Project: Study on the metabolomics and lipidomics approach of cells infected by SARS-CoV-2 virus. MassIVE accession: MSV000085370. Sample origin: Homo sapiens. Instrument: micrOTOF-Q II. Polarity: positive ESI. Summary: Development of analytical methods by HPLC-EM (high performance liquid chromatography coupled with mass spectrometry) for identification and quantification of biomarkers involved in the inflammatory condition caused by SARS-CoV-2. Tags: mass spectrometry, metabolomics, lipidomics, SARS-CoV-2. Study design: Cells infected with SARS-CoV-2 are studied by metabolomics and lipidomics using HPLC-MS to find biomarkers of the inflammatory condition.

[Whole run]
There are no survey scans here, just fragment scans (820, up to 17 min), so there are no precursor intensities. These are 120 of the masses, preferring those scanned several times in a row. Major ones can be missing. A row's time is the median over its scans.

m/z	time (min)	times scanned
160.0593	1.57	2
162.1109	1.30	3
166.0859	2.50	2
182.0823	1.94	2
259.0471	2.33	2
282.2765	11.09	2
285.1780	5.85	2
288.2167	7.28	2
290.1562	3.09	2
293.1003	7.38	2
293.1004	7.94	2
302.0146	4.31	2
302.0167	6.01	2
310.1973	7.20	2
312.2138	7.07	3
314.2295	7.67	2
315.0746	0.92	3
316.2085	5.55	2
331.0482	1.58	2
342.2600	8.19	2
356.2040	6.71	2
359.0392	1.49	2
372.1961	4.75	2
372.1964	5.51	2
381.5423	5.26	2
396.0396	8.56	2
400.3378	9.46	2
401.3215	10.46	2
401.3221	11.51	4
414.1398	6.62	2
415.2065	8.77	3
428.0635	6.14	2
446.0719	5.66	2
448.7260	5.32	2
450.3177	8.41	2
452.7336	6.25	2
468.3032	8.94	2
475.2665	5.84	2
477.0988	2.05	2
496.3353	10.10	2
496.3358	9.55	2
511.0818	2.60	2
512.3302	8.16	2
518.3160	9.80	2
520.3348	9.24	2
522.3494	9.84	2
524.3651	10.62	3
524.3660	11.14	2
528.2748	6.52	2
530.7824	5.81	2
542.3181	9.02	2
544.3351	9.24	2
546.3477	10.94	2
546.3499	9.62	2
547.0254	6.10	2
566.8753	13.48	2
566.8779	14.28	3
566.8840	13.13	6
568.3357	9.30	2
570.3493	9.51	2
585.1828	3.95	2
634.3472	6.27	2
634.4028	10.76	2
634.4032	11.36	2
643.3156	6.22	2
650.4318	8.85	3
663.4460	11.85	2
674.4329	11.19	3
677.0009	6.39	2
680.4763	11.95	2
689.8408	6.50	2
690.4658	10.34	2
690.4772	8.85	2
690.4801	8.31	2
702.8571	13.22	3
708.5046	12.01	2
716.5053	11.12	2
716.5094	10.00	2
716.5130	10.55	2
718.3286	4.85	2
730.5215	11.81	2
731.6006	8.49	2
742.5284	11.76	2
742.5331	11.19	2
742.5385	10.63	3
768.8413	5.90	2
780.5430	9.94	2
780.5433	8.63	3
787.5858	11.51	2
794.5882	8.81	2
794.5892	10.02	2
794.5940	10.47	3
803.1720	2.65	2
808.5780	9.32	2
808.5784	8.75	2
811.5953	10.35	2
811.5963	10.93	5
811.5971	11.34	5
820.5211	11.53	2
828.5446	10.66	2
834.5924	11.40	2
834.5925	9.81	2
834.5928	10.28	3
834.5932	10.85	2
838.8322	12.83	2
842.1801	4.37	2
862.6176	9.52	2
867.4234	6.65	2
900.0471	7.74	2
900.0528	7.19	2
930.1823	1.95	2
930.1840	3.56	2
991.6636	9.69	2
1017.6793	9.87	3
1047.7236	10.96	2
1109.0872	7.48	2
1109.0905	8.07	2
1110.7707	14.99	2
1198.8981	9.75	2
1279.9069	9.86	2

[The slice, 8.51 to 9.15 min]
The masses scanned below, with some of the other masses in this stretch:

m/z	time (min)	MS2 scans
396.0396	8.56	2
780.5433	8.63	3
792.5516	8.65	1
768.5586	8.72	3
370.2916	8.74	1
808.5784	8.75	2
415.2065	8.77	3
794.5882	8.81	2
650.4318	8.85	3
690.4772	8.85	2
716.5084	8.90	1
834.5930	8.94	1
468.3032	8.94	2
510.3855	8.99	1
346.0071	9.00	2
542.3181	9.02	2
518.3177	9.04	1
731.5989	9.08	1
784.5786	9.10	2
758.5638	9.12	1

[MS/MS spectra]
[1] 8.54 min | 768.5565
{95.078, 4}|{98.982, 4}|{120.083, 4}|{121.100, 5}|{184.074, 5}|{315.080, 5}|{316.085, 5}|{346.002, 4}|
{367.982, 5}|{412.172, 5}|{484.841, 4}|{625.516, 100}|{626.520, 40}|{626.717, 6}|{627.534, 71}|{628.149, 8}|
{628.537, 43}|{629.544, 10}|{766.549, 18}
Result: Tentative composition C43H78NO10+.
Peaks:
121.100: C9H13+
625.516: C41H69O4+
627.534: C41H71O4+
628.537: C41H72O4+•
629.544: C41H73O4+

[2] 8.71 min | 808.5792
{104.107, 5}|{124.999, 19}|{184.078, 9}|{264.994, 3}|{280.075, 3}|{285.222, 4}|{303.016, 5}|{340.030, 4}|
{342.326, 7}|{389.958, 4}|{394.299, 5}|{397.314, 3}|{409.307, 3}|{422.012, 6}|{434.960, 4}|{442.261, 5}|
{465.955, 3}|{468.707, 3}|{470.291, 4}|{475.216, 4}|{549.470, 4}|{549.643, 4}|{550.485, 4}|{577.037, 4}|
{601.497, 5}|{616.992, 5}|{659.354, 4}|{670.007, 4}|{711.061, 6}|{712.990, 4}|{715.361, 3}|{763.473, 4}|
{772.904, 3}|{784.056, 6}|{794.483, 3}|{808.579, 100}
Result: Tentative composition C46H83NO8P+. This scan alone may not settle the call.

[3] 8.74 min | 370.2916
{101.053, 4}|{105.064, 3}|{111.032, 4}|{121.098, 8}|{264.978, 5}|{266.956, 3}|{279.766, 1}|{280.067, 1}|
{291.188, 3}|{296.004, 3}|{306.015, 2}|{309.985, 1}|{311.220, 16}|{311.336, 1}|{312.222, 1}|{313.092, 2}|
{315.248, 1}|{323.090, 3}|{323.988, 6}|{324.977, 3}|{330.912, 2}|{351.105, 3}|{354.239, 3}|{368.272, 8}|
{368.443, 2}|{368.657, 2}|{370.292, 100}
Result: Tentative composition C21H40NO4+.

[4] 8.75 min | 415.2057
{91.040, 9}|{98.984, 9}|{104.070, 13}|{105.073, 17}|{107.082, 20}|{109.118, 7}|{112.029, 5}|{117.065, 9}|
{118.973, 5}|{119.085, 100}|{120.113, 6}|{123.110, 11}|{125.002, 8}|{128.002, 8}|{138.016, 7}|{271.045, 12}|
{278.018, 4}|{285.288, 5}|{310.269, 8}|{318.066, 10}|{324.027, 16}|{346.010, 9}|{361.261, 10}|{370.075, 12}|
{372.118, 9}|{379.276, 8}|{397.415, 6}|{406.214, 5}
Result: Tentative composition C22H32NaO6+.
Peaks:
118.973: C4NaO3+
119.085: C9H11+

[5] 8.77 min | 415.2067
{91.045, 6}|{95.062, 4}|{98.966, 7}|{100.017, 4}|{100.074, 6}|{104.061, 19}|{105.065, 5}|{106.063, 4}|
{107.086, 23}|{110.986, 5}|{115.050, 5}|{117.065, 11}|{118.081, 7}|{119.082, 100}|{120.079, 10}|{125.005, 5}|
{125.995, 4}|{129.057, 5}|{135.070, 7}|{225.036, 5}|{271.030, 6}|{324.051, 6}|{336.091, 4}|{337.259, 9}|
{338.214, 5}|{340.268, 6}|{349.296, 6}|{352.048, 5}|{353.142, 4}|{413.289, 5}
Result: Tentative composition C22H32NaO6+.
Peaks:
104.061: C8H8+•
107.086: C8H11+
225.036: C8H10NaO6+

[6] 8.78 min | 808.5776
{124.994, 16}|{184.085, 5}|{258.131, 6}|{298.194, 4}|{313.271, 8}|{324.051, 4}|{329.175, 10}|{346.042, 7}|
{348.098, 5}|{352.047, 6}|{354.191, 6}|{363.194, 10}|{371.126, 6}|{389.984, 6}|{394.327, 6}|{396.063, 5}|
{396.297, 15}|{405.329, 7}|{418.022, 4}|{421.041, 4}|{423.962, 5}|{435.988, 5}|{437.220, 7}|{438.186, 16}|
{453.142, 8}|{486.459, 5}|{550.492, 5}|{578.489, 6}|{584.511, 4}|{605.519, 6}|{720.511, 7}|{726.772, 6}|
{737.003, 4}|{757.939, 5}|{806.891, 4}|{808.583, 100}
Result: Tentative composition C46H83NO8P+. This scan alone may not settle the call.

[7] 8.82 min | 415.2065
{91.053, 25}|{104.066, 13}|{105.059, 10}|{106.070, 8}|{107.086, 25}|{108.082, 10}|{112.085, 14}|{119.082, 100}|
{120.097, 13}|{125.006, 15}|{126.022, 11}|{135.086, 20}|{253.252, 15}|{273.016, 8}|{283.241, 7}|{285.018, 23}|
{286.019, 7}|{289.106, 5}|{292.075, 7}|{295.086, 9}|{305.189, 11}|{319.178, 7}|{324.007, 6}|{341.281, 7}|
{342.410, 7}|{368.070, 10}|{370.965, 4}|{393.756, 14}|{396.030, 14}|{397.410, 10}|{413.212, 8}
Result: The ion is C22H32NaO6+. This scan alone may not settle the call.

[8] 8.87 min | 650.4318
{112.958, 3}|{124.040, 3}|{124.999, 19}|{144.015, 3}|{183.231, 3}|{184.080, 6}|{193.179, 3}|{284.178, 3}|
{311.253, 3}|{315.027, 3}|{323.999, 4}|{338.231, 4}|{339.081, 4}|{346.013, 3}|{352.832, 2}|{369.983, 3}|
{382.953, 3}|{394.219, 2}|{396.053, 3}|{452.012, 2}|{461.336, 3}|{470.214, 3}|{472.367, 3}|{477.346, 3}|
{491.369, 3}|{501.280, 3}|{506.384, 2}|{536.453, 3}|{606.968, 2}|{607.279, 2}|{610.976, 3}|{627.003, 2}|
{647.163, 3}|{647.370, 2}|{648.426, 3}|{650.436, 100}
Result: Tentative composition C33H65NO9P+. This scan alone may not settle the call.

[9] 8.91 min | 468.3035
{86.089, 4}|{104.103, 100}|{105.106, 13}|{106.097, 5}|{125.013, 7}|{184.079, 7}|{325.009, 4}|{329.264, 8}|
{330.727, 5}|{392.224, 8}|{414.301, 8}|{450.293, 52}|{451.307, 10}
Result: Mass differences fit H2O to 450.293. Small ions: 106.097 C3H12N3O+.

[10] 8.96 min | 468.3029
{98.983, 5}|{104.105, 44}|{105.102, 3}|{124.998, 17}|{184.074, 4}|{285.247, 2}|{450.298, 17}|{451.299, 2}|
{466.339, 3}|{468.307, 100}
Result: Tentative composition C22H47NO7P+. This scan alone may not settle the call.

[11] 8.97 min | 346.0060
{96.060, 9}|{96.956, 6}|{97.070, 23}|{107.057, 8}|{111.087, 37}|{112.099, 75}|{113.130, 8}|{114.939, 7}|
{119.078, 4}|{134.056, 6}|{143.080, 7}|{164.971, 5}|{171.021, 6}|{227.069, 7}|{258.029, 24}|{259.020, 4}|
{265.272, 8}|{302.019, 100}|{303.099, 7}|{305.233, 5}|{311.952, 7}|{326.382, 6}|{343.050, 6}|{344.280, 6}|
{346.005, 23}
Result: Mass differences fit CO2 to 302.019. Small ions: 143.080 C6H11N2O2+.

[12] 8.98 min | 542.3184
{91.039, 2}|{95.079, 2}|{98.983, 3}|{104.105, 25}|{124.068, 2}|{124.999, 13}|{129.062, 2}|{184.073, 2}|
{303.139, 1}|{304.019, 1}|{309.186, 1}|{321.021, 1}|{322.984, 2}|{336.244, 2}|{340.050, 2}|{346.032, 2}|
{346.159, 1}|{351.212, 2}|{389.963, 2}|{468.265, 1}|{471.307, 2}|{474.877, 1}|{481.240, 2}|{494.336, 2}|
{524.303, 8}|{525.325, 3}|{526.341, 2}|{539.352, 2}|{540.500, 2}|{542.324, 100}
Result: Tentative composition C28H49NO7P+.

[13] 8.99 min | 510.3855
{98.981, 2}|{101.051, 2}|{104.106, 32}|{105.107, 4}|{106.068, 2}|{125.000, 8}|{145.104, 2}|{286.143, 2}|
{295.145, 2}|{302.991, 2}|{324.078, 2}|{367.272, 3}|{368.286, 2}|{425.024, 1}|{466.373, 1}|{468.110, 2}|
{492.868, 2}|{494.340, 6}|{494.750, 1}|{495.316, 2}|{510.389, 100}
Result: A weak lead: LPC O-18:0, C26H56NO6P, [M+H]+.
Peaks:
104.106: C5H14NO+
510.389: C26H57NO6P+ (precursor)

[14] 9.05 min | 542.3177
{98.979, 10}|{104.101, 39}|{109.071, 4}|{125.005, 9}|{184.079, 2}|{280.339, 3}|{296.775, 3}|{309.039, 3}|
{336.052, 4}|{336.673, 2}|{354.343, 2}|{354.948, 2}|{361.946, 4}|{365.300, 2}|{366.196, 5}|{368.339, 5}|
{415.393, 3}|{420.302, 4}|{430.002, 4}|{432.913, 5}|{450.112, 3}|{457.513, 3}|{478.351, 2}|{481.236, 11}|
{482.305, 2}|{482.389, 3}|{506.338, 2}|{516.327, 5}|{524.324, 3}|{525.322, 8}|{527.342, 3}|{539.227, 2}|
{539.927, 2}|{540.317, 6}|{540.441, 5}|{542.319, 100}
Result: The ion is C28H49NO7P+. This scan alone may not settle the call.

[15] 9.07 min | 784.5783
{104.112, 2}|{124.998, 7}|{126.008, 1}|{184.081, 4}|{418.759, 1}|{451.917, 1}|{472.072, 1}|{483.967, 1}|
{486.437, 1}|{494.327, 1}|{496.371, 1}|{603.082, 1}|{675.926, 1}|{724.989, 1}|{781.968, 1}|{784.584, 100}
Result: Tentative composition C44H83NO8P+.

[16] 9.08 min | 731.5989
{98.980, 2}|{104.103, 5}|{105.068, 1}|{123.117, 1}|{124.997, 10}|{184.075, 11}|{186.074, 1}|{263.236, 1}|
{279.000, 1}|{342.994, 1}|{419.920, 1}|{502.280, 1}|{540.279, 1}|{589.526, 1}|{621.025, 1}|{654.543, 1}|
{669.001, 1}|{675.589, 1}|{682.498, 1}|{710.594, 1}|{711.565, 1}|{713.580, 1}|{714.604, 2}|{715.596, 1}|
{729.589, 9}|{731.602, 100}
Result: Tentative composition C41H84N2O6P+.
Peaks:
123.117: C9H15+
124.997: C4HN2O3+
263.236: C18H31O+
589.526: C35H74O4P+
731.602: C41H84N2O6P+ (precursor)

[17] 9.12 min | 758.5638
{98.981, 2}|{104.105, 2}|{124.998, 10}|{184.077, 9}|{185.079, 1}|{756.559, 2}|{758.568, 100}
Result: Tentative composition C42H81NO8P+. The call may need more than this one scan.

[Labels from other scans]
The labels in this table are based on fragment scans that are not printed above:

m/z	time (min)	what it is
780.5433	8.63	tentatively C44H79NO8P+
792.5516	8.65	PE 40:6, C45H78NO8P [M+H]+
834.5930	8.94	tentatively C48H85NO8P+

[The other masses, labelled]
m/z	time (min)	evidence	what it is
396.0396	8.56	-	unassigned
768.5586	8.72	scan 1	tentatively C43H78NO10+
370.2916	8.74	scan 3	tentatively C21H40NO4+
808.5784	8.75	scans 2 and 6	tentatively C46H83NO8P+
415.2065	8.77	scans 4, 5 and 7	tentatively C22H32NaO6+
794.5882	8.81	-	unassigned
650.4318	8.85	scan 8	tentatively C33H65NO9P+
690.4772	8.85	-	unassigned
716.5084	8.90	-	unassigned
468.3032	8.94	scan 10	tentatively C22H47NO7P+
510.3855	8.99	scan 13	tentatively LPC O-18:0, C26H56NO6P [M+H]+
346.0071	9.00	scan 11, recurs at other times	unassigned (perhaps background, or a peak's tail)
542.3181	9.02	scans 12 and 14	tentatively C28H49NO7P+
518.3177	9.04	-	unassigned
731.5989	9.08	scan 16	tentatively C41H84N2O6P+
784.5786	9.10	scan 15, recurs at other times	tentatively C44H83NO8P+ (perhaps background, or a peak's tail)
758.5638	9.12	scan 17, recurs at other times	tentatively C42H81NO8P+ (perhaps background, or a peak's tail)